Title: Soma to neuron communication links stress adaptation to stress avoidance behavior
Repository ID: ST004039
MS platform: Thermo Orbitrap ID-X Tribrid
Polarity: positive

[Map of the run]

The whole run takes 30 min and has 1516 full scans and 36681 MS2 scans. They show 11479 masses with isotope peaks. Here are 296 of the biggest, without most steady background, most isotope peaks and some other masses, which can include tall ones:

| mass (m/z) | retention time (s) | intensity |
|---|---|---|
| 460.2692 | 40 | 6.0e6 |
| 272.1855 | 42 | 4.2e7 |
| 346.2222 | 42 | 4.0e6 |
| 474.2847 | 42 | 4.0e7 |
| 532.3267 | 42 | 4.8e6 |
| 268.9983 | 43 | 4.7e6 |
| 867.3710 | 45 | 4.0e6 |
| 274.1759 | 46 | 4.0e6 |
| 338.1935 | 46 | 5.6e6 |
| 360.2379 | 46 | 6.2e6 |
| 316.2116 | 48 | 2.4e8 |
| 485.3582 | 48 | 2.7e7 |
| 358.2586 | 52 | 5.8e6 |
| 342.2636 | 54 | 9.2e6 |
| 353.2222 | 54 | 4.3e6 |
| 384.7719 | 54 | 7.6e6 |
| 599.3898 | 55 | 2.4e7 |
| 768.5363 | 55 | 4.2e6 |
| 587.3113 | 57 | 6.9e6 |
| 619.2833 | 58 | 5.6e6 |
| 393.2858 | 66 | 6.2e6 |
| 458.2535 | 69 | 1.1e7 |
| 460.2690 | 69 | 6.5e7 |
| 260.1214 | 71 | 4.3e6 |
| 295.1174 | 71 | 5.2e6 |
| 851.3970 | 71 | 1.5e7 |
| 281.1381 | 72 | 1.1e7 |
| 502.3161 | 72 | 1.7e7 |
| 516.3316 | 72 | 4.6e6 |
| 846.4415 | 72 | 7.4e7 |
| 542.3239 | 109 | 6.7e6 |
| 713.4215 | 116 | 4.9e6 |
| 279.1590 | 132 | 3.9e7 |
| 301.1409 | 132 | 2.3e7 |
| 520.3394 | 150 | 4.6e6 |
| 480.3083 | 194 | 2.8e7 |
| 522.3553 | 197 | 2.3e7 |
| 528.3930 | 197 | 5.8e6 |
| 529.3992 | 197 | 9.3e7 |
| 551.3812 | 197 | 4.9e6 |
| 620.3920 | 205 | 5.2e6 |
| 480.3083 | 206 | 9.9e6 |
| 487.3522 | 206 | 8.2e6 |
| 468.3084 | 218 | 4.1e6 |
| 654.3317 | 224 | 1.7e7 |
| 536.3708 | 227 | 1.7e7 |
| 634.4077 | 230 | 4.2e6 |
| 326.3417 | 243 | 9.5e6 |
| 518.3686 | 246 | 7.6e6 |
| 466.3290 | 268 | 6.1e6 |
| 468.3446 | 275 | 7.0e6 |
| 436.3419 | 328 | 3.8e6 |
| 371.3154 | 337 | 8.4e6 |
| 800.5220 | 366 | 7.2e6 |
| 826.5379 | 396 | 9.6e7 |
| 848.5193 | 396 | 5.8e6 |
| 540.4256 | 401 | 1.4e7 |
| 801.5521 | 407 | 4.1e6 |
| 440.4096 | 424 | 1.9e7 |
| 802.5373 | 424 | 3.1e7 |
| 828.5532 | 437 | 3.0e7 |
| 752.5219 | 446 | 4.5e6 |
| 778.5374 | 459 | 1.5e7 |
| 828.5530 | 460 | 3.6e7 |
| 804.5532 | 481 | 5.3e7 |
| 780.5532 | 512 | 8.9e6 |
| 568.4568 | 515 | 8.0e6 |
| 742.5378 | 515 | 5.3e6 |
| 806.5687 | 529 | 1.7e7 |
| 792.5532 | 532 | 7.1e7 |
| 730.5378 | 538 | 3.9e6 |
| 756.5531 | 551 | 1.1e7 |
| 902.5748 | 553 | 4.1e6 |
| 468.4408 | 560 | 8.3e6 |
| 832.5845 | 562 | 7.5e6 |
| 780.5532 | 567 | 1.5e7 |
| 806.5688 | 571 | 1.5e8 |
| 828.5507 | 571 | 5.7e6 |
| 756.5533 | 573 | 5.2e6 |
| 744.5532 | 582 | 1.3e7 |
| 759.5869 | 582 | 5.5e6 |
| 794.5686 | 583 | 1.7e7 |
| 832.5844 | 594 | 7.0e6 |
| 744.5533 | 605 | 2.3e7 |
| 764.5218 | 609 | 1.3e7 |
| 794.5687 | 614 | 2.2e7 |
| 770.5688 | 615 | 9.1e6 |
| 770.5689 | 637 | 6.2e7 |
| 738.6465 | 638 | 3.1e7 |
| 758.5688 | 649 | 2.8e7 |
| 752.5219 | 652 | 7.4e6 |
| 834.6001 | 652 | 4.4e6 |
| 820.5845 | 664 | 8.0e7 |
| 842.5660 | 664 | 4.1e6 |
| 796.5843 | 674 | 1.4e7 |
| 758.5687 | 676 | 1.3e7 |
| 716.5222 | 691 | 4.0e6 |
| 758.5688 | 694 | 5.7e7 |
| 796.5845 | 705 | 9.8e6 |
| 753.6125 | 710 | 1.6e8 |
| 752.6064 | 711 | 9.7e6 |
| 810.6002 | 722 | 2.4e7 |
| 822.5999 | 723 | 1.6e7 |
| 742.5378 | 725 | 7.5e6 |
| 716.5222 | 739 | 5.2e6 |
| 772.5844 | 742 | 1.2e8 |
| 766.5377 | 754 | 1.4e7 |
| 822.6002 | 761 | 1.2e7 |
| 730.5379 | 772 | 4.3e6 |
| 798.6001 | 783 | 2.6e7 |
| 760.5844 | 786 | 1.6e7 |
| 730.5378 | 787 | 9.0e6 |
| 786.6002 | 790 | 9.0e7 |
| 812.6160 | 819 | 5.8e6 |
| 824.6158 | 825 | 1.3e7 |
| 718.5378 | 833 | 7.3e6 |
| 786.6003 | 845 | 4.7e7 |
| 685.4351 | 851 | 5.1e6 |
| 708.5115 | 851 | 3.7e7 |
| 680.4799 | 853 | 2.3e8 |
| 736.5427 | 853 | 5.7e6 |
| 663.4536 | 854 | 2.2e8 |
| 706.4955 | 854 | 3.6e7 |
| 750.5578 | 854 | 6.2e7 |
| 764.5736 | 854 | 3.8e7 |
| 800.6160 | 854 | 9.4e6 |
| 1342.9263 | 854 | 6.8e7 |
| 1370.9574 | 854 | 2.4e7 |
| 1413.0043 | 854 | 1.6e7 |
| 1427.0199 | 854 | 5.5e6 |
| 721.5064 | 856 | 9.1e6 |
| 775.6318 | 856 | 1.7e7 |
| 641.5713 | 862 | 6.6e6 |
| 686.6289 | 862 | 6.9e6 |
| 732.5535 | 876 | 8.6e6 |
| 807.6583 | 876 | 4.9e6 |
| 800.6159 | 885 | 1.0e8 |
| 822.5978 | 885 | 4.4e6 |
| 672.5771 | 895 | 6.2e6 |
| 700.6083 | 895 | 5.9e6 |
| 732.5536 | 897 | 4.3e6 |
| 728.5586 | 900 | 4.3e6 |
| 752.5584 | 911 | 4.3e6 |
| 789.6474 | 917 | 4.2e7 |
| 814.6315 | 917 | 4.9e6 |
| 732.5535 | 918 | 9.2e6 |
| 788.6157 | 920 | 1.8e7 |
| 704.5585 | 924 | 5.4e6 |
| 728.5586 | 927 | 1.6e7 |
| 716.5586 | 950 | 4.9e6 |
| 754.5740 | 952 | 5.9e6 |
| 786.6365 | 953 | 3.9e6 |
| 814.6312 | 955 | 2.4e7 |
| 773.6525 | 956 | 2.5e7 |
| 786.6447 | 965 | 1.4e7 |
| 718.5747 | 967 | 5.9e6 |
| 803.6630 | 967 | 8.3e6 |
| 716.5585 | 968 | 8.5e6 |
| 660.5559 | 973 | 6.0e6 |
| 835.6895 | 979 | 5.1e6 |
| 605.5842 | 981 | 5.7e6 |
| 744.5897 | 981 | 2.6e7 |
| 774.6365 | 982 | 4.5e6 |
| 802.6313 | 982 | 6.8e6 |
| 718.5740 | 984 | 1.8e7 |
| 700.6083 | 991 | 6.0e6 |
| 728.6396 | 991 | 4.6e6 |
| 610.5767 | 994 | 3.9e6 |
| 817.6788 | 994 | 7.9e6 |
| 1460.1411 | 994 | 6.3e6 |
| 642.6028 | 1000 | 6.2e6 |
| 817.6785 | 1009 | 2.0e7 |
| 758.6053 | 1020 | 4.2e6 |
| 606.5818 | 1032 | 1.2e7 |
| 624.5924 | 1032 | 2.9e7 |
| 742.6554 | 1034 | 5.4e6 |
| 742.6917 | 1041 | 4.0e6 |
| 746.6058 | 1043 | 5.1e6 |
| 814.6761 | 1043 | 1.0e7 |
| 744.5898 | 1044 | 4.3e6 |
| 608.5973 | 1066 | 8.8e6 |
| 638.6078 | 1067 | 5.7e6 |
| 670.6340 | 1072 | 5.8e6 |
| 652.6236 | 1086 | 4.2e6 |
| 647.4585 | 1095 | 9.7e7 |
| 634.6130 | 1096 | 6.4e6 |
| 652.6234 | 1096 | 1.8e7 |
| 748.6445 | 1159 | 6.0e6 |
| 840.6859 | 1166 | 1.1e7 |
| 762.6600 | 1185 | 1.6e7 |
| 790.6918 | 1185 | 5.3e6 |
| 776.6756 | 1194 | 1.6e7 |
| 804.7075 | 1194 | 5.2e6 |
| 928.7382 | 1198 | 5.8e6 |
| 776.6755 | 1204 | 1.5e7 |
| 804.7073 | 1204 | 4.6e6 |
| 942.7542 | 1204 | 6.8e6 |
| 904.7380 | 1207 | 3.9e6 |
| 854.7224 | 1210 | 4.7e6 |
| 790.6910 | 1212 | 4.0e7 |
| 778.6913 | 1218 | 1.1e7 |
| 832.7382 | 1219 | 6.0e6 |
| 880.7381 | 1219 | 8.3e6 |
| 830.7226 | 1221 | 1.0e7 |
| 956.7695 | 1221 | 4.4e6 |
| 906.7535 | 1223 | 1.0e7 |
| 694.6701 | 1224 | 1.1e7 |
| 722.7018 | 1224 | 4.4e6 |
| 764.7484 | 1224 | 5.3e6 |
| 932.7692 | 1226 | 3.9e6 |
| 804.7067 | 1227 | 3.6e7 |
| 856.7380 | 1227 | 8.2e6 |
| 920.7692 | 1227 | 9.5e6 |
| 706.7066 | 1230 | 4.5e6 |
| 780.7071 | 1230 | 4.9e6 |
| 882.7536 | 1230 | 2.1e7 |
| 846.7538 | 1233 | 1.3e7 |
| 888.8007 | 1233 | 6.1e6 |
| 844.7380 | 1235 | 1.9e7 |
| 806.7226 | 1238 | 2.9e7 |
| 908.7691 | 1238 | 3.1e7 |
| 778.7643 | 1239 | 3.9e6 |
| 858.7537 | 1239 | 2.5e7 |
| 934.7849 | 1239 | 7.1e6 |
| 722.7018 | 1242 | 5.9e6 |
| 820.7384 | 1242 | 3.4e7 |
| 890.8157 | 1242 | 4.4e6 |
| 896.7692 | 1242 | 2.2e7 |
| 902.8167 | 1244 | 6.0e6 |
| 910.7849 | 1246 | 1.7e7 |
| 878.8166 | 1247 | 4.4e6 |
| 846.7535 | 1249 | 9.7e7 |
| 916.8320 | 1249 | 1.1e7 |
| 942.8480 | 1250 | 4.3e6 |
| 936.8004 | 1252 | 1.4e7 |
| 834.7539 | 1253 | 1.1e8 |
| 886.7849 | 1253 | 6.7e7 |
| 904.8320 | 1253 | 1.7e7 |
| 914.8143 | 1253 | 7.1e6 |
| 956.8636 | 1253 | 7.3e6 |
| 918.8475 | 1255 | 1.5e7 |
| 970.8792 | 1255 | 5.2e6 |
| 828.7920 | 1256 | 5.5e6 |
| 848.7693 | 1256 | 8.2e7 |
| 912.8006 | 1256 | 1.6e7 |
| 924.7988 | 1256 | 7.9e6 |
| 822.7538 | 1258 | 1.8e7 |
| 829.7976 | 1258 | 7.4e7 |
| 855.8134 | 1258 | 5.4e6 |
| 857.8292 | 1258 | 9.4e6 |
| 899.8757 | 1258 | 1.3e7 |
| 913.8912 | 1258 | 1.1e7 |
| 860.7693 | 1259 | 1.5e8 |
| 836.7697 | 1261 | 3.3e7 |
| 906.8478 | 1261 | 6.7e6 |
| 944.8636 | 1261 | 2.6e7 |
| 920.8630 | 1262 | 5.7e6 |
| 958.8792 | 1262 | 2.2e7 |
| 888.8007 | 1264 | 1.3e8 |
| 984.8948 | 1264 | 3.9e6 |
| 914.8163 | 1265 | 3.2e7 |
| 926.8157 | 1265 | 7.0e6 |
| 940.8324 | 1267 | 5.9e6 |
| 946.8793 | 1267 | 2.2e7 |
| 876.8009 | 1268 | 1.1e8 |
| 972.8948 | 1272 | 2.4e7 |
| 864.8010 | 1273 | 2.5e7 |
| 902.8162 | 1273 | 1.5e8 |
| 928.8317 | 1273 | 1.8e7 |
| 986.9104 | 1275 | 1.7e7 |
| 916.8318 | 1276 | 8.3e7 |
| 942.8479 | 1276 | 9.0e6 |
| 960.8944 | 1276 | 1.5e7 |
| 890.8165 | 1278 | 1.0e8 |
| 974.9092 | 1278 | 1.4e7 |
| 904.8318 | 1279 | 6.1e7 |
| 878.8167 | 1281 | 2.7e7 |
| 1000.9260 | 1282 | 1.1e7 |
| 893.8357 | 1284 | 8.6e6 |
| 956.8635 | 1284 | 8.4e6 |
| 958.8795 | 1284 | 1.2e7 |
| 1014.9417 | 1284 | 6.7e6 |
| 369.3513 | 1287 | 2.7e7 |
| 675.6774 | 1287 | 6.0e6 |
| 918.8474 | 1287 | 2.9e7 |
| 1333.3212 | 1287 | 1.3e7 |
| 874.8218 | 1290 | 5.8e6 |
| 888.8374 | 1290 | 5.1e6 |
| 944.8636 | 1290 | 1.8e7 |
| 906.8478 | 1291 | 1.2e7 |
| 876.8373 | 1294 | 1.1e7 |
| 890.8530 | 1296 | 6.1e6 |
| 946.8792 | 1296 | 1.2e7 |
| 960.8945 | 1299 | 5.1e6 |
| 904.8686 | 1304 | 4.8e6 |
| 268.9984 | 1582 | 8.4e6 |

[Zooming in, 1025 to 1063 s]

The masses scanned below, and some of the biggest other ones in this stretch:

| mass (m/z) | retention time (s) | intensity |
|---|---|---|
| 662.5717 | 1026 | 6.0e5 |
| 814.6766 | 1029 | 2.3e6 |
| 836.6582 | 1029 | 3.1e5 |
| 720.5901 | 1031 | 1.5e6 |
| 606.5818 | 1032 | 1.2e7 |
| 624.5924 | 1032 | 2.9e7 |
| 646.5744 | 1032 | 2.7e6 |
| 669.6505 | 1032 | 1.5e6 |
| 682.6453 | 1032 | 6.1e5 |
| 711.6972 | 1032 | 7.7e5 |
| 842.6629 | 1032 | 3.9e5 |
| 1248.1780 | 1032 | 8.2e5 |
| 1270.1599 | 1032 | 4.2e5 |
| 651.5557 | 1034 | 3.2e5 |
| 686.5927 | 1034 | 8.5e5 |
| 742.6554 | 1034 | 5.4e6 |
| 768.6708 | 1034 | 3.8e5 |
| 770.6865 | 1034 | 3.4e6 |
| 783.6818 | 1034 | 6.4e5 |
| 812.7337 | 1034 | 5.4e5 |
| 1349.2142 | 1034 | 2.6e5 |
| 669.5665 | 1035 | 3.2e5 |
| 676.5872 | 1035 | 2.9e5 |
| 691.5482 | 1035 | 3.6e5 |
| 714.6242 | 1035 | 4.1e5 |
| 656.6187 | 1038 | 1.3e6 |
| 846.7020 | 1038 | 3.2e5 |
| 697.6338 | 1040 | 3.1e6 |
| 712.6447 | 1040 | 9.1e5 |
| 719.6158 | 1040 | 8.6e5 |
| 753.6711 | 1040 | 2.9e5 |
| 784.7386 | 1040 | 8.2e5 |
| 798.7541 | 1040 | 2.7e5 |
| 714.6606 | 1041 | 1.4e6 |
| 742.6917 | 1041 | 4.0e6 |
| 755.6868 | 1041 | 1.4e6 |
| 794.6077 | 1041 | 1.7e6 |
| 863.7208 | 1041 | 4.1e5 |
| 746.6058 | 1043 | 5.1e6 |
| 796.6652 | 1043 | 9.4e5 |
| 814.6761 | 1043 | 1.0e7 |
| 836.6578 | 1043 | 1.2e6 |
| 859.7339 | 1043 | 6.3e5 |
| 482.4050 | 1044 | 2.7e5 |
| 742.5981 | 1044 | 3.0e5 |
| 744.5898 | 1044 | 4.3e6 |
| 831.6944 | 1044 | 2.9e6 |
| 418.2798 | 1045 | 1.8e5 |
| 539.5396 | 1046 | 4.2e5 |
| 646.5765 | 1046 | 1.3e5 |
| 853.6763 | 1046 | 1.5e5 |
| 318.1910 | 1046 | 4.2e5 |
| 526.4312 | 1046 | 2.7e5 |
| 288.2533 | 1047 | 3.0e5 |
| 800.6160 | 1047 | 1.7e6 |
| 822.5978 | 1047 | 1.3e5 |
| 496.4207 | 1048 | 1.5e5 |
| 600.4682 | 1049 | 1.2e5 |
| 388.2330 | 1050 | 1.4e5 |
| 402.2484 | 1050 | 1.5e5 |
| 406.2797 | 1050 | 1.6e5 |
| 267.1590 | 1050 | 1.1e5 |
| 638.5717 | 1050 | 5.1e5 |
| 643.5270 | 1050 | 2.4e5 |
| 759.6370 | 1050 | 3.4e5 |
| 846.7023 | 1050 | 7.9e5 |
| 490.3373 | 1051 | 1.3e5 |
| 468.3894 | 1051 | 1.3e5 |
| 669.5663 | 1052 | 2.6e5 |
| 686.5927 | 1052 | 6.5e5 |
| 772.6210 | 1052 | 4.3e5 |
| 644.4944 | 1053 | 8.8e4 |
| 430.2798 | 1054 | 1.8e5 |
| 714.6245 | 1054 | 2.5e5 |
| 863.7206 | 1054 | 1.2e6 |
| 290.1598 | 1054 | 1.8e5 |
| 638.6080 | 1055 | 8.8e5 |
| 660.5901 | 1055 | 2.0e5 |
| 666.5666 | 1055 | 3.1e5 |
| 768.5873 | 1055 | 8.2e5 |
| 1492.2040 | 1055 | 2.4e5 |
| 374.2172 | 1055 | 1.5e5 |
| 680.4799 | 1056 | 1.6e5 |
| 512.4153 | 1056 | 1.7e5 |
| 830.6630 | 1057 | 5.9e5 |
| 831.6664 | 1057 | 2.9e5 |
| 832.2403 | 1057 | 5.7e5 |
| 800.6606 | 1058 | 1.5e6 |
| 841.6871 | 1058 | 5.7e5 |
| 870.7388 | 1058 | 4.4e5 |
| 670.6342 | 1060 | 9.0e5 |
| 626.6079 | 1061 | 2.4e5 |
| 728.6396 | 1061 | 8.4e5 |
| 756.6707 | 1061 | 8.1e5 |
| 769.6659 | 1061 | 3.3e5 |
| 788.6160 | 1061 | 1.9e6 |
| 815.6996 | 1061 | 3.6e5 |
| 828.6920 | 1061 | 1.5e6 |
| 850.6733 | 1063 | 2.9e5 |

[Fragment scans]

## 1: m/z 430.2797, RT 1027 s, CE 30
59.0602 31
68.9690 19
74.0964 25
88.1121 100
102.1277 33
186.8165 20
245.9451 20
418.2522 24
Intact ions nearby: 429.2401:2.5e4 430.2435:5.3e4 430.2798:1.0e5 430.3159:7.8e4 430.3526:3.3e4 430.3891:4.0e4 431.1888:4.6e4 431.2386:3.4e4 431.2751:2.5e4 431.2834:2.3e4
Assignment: Low-mass fragments fit 102.1277 C6H16N+, 88.1121 C5H14N+, 74.0964 C4H12N+, 59.0602 C2H7N2+. The spectrum may be mixed.

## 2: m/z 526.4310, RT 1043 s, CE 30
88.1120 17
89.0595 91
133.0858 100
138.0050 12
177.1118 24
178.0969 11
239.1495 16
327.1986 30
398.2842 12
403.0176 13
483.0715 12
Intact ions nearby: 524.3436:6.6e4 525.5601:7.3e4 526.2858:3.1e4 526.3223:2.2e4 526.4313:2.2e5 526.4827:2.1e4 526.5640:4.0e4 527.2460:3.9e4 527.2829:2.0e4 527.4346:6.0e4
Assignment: C27H60NO8+; most likely C27H56O8 as [M+NH4]+. No structure assigned. Confidence 0.95. Likely class: Organooxygen compounds.
Candidates for C27H56O8 [M+NH4]+, with the chance of each:
0.19 CCCCCCCCCCCCCOCCOCCOCCOCCOCCOCCOCCO
0.10 CCCCCCCCCCCC(C)OCCOCCOCCOCCOCCOCCOCCO (in silico)
0.71 not listed

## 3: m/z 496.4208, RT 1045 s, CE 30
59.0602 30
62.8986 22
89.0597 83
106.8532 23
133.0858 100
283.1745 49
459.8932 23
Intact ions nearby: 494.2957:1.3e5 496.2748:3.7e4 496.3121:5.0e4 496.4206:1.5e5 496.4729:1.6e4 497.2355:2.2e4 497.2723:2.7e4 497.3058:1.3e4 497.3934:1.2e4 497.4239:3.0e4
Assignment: C26H58NO7+; most likely C26H54O7 as [M+NH4]+. No structure assigned. Confidence 0.93.
Annotated peaks:
283.1745 = C12H27O7+
Candidates for C26H54O7 [M+NH4]+, with the chance of each:
0.20 3,6,9,12,15,18-Hexaoxadotriacontan-1-ol, CCCCCCCCCCCCCCOCCOCCOCCOCCOCCOCCO
0.80 not listed

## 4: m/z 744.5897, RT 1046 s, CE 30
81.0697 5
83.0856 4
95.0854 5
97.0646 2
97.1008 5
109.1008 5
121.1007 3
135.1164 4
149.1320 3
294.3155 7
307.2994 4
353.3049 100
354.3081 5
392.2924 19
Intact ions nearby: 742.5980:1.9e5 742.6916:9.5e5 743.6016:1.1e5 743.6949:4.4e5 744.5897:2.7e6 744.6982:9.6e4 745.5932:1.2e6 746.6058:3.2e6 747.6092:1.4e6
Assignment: Ion formula C42H83NO7P+; adduct and structure open. Confidence 1.00. Likely class: Glycerophospholipids.
Annotated peaks:
81.0697 = C6H9+
83.0856 = C6H11+
95.0854 = C7H11+
97.1008 = C7H13+
109.1008 = C8H13+
294.3155 = C20H40N+
353.3049 = C22H41O3+
392.2924 = C20H43NO4P+

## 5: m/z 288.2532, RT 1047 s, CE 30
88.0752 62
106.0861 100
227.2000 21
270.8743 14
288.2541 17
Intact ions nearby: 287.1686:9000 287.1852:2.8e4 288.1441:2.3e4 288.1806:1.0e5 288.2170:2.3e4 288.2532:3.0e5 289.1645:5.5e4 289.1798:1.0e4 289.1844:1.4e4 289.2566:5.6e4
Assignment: Lauryl diethanolamide, CCCCCCCCCCCC(=O)N(CCO)CCO or a close isomer (C16H33NO3, [M+H]+). Confidence 0.99. Likely class: Fatty Acyls.
Annotated peaks:
88.0752 = C4H10NO+
106.0861 = C4H12NO2+
227.2000 = C14H27O2+ loss of C2H7NO
288.2541 = precursor
Candidates for C16H33NO3 [M+H]+, with the chance of each:
0.16 Lauryl diethanolamide, CCCCCCCCCCCC(=O)N(CCO)CCO
0.84 not listed

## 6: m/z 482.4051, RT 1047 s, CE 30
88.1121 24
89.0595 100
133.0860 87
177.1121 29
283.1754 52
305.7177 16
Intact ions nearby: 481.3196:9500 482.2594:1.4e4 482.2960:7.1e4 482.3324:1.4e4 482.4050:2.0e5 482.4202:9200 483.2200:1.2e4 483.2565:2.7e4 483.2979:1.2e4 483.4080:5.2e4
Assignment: Ion formula C25H56NO7+; adduct and structure open. Confidence 0.98. Likely class: Organooxygen compounds.
Annotated peaks:
283.1754 = C12H27O7+

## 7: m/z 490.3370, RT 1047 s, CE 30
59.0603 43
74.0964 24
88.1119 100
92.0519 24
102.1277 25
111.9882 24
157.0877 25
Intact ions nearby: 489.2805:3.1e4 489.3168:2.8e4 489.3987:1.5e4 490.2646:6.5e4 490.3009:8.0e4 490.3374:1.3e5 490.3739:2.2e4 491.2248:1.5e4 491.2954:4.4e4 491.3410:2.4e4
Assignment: Low-mass fragments fit 102.1277 C6H16N+, 88.1119 C5H14N+, 74.0964 C4H12N+, 59.0603 C2H7N2+. The spectrum may be mixed.

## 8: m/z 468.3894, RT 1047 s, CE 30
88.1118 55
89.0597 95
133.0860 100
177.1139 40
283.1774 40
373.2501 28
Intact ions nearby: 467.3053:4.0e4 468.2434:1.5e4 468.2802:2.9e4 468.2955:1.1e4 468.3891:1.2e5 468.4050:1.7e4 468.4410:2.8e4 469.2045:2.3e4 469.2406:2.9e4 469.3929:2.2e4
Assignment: Ion formula C24H54NO7+; adduct and structure open. Confidence 0.93. Likely class: Organooxygen compounds.

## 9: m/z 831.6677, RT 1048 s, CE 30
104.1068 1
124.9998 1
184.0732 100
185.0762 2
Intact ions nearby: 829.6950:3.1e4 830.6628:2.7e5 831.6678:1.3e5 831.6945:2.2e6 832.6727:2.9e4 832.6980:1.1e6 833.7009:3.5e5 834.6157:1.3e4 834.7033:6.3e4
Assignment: Lipid PC 39:1 (C47H92NO8P, [M+H]+); chains and positions are not fixed. What was isolated is the M+1 isotope of that ion. Confidence 0.92. The spectrum may be mixed.

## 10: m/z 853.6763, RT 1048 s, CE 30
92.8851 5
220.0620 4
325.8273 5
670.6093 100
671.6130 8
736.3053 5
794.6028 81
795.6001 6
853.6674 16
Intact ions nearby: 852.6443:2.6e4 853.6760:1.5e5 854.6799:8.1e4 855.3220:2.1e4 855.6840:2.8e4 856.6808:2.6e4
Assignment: Lipid SM 42:1;O3 (C47H95N2O7P, [M+Na]+); chains and positions are not fixed. Confidence 0.95.
Annotated peaks:
670.6093 = C42H81NNaO3+
794.6028 = C44H86NNaO7P+ loss of C3H9N
853.6674 = precursor

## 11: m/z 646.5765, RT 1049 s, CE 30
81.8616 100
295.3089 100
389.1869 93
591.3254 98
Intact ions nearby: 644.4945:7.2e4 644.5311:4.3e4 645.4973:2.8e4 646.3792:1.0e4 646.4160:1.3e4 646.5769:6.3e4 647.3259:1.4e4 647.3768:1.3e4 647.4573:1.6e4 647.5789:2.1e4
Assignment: Best ion formula, uncertain: C41H76NO4+. A better scan would help confirm this. Much of the strong signal is not assigned to this ion.

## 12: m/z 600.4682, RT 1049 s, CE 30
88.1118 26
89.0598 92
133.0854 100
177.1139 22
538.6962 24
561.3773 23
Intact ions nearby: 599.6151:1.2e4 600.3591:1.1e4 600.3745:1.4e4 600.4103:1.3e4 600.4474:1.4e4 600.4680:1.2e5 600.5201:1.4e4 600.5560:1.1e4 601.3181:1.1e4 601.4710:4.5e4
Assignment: Ion formula C30H66NO10+; adduct and structure open. Confidence 0.90. Likely class: Organooxygen compounds.
Annotated peaks:
89.0598 = C4H9O2+
133.0854 = C6H13O3+
177.1139 = C11H15NO+•

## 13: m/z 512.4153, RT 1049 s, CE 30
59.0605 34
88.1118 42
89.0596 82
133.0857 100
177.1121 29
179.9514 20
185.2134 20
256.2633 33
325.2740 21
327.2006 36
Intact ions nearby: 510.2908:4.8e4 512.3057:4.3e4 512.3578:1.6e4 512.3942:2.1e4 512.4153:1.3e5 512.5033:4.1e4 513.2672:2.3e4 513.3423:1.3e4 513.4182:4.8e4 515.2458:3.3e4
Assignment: Ion formula C26H58NO8+; adduct and structure open. Confidence 0.99. Likely class: Organooxygen compounds.
Annotated peaks:
89.0596 = C4H9O2+
133.0857 = C6H13O3+
177.1121 = C8H17O4+
256.2633 = C16H34NO+
327.2006 = C14H31O8+

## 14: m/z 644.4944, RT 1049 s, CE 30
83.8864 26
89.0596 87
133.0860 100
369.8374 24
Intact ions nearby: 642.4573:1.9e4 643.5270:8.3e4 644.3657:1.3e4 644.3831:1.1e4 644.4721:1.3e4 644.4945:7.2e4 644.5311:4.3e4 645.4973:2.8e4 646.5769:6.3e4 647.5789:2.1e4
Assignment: [M+NH4]+ of C32H66O11; a weak lead is CCCCCCCCCCCCOCCOCCOCCOCCOCCOCCOCCOCCOCCOCCO or something close to it. Confidence 0.52. Likely class: Organooxygen compounds. The spectrum may be mixed.
Annotated peaks:
89.0596 = C4H9O2+
133.0860 = C6H13O3+

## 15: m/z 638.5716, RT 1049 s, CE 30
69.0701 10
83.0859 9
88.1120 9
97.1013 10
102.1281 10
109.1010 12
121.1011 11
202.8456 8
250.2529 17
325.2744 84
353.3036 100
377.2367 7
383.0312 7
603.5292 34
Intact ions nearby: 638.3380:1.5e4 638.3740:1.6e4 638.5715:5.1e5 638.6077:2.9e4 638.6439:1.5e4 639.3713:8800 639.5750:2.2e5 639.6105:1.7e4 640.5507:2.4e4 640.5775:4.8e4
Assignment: C39H76NO5+; most likely C39H72O5 as [M+NH4]+. No structure assigned. Confidence 0.98. Likely class: Glycerolipids.
Annotated peaks:
69.0701 = C5H9+
83.0859 = C6H11+
97.1013 = C7H13+
109.1010 = C8H13+
121.1011 = C9H13+
250.2529 = C17H32N+
353.3036 = C22H41O3+

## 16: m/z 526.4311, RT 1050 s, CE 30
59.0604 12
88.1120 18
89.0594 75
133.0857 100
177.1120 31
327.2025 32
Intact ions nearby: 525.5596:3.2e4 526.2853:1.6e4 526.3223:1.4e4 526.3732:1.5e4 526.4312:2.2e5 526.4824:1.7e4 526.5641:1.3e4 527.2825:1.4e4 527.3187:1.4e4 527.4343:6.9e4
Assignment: C27H60NO8+; most likely C27H56O8 as [M+NH4]+. No structure assigned. Confidence 0.97. Likely class: Organooxygen compounds.
Candidates for C27H56O8 [M+NH4]+, with the chance of each:
0.19 CCCCCCCCCCCCCOCCOCCOCCOCCOCCOCCOCCO
0.10 CCCCCCCCCCCC(C)OCCOCCOCCOCCOCCOCCOCCO (in silico)
0.71 not listed

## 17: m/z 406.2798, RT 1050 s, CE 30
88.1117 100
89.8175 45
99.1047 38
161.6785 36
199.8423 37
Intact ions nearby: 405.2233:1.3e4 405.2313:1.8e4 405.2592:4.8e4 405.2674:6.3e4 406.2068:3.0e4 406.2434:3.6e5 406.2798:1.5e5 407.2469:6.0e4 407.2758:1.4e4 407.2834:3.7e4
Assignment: Best ion formula, uncertain: C20H40NO7+. A better scan would help confirm this. Confidence 0.71. The spectrum may be mixed.
Annotated peaks:
88.1117 = C5H14N+

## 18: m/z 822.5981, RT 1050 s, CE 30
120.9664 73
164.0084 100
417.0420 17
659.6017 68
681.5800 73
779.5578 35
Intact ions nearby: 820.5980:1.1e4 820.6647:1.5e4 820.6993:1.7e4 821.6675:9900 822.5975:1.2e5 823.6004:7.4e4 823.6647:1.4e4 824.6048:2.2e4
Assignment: Probably PE 40:2, C45H86NO8P, as [M+Na]+.

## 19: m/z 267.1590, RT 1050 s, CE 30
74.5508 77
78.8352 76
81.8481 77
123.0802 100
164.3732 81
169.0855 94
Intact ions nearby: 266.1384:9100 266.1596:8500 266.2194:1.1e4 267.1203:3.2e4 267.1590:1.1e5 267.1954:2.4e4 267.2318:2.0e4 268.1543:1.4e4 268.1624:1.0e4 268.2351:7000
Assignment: Ion formula C15H23O4+; adduct and structure open. Much of the strong signal is not assigned to this ion.

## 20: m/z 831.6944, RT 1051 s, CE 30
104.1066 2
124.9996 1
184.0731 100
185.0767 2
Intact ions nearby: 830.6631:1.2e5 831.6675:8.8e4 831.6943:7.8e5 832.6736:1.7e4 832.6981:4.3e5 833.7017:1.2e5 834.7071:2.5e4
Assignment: Comes out with scan 10, and the two masses fit one molecule, C47H95N2O7P, as [M+Na]+ there and [M+H]+ here. The ion is then C47H96N2O7P+.
Annotated peaks:
184.0731 = C5H15NO4P+

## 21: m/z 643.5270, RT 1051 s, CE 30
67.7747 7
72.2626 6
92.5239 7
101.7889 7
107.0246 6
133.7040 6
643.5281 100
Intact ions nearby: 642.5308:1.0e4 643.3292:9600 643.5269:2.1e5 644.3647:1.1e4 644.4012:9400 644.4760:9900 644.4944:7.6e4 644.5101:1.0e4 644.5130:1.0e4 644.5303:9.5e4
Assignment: Elutes with scan 15, and together they fit one molecule, C39H72O5, as [M+NH4]+ there and [M+Na]+ here. So this ion is probably C39H72NaO5+.

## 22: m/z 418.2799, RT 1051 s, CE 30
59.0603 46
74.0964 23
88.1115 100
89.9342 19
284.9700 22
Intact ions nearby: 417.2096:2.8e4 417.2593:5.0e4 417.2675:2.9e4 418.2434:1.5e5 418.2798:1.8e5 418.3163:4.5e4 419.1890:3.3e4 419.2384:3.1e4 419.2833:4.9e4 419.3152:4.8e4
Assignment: Low-mass fragments fit 88.1115 C5H14N+, 74.0964 C4H12N+, 59.0603 C2H7N2+. The spectrum may be mixed.

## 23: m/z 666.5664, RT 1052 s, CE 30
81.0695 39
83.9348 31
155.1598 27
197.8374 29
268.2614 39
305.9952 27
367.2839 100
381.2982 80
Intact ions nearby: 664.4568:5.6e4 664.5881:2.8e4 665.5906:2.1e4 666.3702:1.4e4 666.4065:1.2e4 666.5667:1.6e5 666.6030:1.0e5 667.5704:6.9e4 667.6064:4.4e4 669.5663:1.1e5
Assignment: C40H76NO6+; most likely C40H72O6 as [M+NH4]+. No structure assigned. Confidence 0.91. Likely class: Glycerolipids. A better scan would help confirm this.
Annotated peaks:
81.0695 = C6H9+
367.2839 = C22H39O4+
381.2982 = C23H41O4+

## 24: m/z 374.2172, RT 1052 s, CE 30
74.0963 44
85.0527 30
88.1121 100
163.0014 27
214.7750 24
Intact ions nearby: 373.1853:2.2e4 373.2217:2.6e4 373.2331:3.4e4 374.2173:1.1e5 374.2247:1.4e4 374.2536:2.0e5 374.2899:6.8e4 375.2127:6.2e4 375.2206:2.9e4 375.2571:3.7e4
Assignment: Low-mass fragments fit 88.1121 C5H14N+, 74.0963 C4H12N+. The spectrum may be mixed.

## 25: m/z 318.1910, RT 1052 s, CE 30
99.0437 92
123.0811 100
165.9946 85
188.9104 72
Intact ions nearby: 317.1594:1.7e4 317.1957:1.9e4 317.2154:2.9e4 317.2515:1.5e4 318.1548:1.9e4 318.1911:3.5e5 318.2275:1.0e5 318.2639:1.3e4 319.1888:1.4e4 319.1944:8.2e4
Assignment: Best ion formula, uncertain: C15H28NO6+. A better scan would help confirm this. Confidence 0.78.
Annotated peaks:
99.0437 = C5H7O2+
123.0811 = C8H11O+

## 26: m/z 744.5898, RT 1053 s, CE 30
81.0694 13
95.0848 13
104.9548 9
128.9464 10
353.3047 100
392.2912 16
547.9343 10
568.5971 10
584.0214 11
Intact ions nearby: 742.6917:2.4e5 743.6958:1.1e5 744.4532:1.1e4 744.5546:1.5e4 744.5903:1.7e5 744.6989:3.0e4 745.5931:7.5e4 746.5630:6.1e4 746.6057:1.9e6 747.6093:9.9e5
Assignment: C42H83NO7P+; most likely C42H82NO7P as [M+H]+. No structure assigned. Confidence 0.75. Likely class: Glycerophospholipids.
Annotated peaks:
81.0694 = C6H9+
95.0848 = C7H11+
353.3047 = C22H41O3+
392.2912 = C20H43NO4P+

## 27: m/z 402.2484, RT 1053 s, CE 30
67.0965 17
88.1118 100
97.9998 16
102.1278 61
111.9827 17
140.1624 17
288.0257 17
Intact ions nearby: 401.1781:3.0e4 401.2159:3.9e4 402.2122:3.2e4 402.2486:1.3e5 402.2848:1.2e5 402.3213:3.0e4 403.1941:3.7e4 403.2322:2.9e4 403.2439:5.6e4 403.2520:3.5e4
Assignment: Low-mass fragments fit 102.1278 C6H16N+, 88.1118 C5H14N+. Ranked ion formulas (unconfirmed): C20H36NO7+, score 0.52. The spectrum may be mixed.

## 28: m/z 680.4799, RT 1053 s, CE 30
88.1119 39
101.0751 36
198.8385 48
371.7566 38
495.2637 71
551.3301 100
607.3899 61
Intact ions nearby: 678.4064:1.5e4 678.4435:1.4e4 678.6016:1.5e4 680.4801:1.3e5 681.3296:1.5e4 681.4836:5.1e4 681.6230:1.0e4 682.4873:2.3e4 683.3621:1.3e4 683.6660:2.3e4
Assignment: Best ion formula, uncertain: C42H67NO4P+. A better scan would help confirm this.

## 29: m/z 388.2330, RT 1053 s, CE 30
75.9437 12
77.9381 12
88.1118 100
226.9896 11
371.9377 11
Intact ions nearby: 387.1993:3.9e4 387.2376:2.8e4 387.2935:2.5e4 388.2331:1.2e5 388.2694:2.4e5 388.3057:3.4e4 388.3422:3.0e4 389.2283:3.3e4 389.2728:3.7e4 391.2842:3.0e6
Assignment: Best ion formula, uncertain: C19H34NO7+. This ion alone may not settle the call. Confidence 0.67. The spectrum may be mixed.
Annotated peaks:
88.1118 = C5H14N+

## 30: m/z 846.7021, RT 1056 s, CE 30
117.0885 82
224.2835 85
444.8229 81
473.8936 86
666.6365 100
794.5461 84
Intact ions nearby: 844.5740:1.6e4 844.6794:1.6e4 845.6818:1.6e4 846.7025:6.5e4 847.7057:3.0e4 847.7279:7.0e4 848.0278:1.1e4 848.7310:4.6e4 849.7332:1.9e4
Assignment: A weak lead: HexCer 42:0;O4, C48H95NO10, [M+H]+. Much of the strong signal is not assigned to this ion.

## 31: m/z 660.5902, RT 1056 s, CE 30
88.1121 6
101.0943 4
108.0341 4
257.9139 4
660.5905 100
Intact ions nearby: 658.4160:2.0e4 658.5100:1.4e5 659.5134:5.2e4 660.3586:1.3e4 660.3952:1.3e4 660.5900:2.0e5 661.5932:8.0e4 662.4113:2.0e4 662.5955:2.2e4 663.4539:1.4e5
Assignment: Best ion formula, uncertain: C40H79NNaO4+. This ion alone may not settle the call.

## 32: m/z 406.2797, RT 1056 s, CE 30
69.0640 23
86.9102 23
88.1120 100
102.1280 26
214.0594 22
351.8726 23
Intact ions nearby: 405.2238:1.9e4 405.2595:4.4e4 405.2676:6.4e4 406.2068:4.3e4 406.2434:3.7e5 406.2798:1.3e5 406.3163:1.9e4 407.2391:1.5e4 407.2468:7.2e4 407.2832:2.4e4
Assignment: Best ion formula, uncertain: C20H40NO7+. A better scan would help confirm this. Confidence 0.71. The spectrum may be mixed.
Annotated peaks:
88.1120 = C5H14N+
102.1280 = C6H16N+

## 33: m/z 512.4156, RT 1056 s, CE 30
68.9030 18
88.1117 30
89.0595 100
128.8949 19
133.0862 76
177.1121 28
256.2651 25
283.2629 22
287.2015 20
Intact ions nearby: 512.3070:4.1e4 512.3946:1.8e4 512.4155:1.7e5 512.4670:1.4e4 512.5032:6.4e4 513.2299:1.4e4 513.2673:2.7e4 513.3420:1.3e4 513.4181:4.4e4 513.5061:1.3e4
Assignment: Best ion formula, uncertain: C26H58NO8+. Confidence 0.55.
Annotated peaks:
89.0595 = C4H9O2+
133.0862 = C6H13O3+
177.1121 = C8H17O4+

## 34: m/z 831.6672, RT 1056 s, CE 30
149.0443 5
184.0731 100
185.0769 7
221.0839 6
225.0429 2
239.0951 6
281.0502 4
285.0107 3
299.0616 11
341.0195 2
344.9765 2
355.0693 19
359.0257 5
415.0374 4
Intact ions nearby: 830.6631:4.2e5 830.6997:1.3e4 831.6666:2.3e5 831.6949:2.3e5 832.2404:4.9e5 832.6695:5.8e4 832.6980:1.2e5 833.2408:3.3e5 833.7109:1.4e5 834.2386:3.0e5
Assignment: Ion formula C47H93NO8P+; adduct and structure open. Confidence 0.98. Likely class: Glycerophospholipids. What was isolated is the M+1 isotope of that ion. The spectrum may be mixed.

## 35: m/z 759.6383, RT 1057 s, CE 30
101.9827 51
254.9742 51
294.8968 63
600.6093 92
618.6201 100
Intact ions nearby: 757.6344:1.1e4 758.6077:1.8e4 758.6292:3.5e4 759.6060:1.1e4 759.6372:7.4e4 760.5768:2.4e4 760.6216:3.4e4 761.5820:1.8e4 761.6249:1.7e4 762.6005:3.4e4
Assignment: Ion formula C43H88N2O6P+; adduct and structure open. A better scan would help confirm this.

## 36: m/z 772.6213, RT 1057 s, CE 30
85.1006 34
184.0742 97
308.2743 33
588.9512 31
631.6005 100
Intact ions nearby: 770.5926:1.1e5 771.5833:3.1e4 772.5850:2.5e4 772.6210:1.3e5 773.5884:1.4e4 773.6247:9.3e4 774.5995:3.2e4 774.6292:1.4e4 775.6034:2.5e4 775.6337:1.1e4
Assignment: Best ion formula, uncertain: C44H87NO7P+.

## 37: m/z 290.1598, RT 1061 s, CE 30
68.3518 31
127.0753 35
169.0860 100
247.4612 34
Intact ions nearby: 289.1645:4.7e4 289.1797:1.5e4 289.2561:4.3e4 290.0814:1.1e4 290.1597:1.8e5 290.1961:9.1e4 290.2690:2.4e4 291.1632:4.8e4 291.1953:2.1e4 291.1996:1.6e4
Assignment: C13H24NO6+; most likely C13H20O6 as [M+NH4]+. No structure assigned. A better scan would help confirm this. Confidence 0.79.
Annotated peaks:
127.0753 = C7H11O2+
169.0860 = C9H13O3+

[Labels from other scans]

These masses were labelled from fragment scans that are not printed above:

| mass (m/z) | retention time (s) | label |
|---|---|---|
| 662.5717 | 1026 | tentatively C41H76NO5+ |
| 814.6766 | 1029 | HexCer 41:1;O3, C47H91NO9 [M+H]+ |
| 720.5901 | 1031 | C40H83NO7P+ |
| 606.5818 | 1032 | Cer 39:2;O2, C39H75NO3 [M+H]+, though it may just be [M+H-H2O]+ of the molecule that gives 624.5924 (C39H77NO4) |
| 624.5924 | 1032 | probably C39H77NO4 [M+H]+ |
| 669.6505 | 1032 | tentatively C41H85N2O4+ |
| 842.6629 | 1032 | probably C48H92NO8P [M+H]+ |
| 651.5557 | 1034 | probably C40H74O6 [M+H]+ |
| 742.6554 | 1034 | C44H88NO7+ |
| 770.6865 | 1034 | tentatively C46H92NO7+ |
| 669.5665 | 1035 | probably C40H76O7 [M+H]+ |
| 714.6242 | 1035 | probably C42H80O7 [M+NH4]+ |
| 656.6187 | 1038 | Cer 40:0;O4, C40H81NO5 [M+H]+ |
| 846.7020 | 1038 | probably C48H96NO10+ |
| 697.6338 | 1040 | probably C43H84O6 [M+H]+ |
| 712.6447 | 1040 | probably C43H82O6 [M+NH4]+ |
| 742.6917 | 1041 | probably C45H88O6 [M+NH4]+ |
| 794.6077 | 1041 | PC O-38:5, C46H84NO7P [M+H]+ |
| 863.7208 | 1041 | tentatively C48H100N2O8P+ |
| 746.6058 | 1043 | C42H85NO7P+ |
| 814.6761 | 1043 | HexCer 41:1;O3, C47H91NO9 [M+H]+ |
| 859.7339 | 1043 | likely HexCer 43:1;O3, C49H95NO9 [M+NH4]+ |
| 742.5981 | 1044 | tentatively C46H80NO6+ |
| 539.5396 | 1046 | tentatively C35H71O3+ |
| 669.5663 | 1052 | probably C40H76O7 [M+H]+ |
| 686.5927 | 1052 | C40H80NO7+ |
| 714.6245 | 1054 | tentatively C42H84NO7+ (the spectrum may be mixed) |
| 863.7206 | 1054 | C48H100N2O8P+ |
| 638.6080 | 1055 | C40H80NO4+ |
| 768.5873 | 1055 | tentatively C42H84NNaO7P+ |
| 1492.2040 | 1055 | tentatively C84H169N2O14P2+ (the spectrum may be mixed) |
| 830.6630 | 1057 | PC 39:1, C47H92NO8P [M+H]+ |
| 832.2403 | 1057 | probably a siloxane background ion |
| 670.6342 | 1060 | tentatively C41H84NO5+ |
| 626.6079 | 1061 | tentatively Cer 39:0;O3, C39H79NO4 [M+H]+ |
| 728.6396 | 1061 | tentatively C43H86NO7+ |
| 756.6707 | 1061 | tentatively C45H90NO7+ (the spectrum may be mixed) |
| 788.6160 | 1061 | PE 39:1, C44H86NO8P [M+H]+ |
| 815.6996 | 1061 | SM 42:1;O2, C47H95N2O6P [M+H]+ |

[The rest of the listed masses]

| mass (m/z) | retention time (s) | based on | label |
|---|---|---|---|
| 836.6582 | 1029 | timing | probably [M+Na]+ of the molecule that gives 814.6766 (HexCer 41:1;O3) |
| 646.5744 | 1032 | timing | probably [M+Na]+ of the molecule that gives 624.5924 (C39H77NO4) |
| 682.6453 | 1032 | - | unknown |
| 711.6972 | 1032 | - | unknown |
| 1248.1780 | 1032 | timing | probably [2M+H]+ of the molecule that gives 624.5924 (C39H77NO4) |
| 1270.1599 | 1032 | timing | probably [2M+Na]+ of the molecule that gives 624.5924 (C39H77NO4) |
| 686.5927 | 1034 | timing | probably [M+NH4]+ of the molecule that gives 669.5665 (C40H76O7) |
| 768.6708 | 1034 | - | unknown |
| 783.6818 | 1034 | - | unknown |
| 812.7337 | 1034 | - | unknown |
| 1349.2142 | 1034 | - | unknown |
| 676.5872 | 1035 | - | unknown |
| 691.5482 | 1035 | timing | probably [M+Na]+ of the molecule that gives 669.5665 (C40H76O7) |
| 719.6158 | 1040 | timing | probably [M+Na]+ of the molecule that gives 697.6338 (C43H84O6) |
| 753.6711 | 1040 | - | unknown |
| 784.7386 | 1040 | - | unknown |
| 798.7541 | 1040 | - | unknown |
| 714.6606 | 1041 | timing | probably [M+NH4]+ of the molecule that gives 697.6338 (C43H84O6) |
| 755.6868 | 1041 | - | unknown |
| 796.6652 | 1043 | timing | probably [M+H-H2O]+ of the molecule that gives 814.6761 (HexCer 41:1;O3) |
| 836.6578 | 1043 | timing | probably [M+Na]+ of the molecule that gives 814.6761 (HexCer 41:1;O3) |
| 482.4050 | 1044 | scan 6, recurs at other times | C25H56NO7+ (perhaps background, or a peak's tail) |
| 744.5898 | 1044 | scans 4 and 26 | probably C42H82NO7P [M+H]+ |
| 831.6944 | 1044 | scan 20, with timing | probably [M+H]+ of the molecule that gives 853.6763 (SM 42:1;O3) |
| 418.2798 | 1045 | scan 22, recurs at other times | unknown (perhaps background, or a peak's tail) |
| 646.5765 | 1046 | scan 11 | tentatively C41H76NO4+ (the spectrum may be mixed) |
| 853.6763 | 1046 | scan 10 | SM 42:1;O3, C47H95N2O7P [M+Na]+ |
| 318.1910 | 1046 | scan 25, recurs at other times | tentatively C15H28NO6+ (perhaps background, or a peak's tail) |
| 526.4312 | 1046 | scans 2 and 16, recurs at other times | probably C27H56O8 [M+NH4]+ (perhaps background, or a peak's tail) |
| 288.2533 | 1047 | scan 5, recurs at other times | Lauryl diethanolamide or an isomer, C16H33NO3 [M+H]+, usually a lab contaminant (perhaps background, or a peak's tail) |
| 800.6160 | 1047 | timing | probably [M+H]+ of the molecule that gives 822.5978 (likely PE 40:2) |
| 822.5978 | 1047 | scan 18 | likely PE 40:2, C45H86NO8P [M+Na]+ |
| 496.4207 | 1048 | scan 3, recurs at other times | probably C26H54O7 [M+NH4]+ (perhaps background, or a peak's tail) |
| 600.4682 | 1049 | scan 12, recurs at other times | C30H66NO10+ (perhaps background, or a peak's tail) |
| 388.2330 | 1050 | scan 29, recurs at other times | tentatively C19H34NO7+ (the spectrum may be mixed) (perhaps background, or a peak's tail) |
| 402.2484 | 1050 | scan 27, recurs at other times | unknown (perhaps background, or a peak's tail) |
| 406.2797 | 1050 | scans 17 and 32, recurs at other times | tentatively C20H40NO7+ (the spectrum may be mixed) (perhaps background, or a peak's tail) |
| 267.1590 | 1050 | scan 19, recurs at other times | probably C15H23O4+ (the spectrum may be mixed) (perhaps background, or a peak's tail) |
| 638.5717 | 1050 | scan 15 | probably C39H72O5 [M+NH4]+ |
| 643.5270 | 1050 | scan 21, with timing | probably [M+Na]+ of the molecule that gives 638.5717 (C39H72O5) |
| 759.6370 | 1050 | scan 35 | probably C43H88N2O6P+ |
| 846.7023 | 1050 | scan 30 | tentatively HexCer 42:0;O4, C48H95NO10 [M+H]+ (the spectrum may be mixed) |
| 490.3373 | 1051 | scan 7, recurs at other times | unknown (perhaps background, or a peak's tail) |
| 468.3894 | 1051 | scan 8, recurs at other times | C24H54NO7+ (perhaps background, or a peak's tail) |
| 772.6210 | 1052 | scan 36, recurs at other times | tentatively C44H87NO7P+ (perhaps background, or a peak's tail) |
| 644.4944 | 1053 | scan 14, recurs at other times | tentatively CCCCCCCCCCCCOCCOCCOCCOCCOCCOCCOCCOCCOCCOCCO or an isomer, C32H66O11 [M+NH4]+ (the spectrum may be mixed), usually a lab contaminant (perhaps background, or a peak's tail) |
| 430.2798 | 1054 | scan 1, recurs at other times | unknown (perhaps background, or a peak's tail) |
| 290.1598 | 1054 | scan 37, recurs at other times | probably C13H20O6 [M+NH4]+ (perhaps background, or a peak's tail) |
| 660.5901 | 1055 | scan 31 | tentatively C40H79NNaO4+ |
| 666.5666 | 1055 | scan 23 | probably C40H72O6 [M+NH4]+ |
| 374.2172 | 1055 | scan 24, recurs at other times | unknown (perhaps background, or a peak's tail) |
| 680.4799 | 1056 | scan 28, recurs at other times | tentatively C42H67NO4P+ (perhaps background, or a peak's tail) |
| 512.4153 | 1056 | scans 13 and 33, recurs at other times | C26H58NO8+ (perhaps background, or a peak's tail) |
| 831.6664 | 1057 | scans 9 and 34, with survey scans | probably an isotope peak of 830.6630 |
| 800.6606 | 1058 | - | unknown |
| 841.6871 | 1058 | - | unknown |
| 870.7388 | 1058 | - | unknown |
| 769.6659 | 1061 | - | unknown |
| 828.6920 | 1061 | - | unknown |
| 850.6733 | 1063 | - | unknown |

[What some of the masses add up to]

- At 1029 s, 2 masses probably come from one molecule, HexCer 41:1;O3 (C47H91NO9): 814.6766 [M+H]+ and 836.6582 [M+Na]+.
- At 1032 s, 4 masses probably come from one molecule, C39H77NO4: 624.5924 [M+H]+, 646.5744 [M+Na]+, 1248.1780 [2M+H]+ and 1270.1599 [2M+Na]+.
- At 1035 s, 3 masses probably come from one molecule, C40H76O7: 669.5665 [M+H]+, 691.5482 [M+Na]+ and 686.5927 [M+NH4]+.
- At 1040 s, 3 masses probably come from one molecule, C43H84O6: 697.6338 [M+H]+, 719.6158 [M+Na]+ and 714.6606 [M+NH4]+.
- At 1043 s, 3 masses probably come from one molecule, HexCer 41:1;O3 (C47H91NO9): 814.6761 [M+H]+, 836.6578 [M+Na]+ and 796.6652 [M+H-H2O]+.
- At 1046 s, 2 masses probably come from one molecule, SM 42:1;O3 (C47H95N2O7P): 853.6763 [M+Na]+ and 831.6944 [M+H]+.
- At 1047 s, 2 masses probably come from one molecule, likely PE 40:2 (C45H86NO8P): 822.5978 [M+Na]+ and 800.6160 [M+H]+.
- At 1050 s, 2 masses probably come from one molecule, C39H72O5: 638.5717 [M+NH4]+ and 643.5270 [M+Na]+.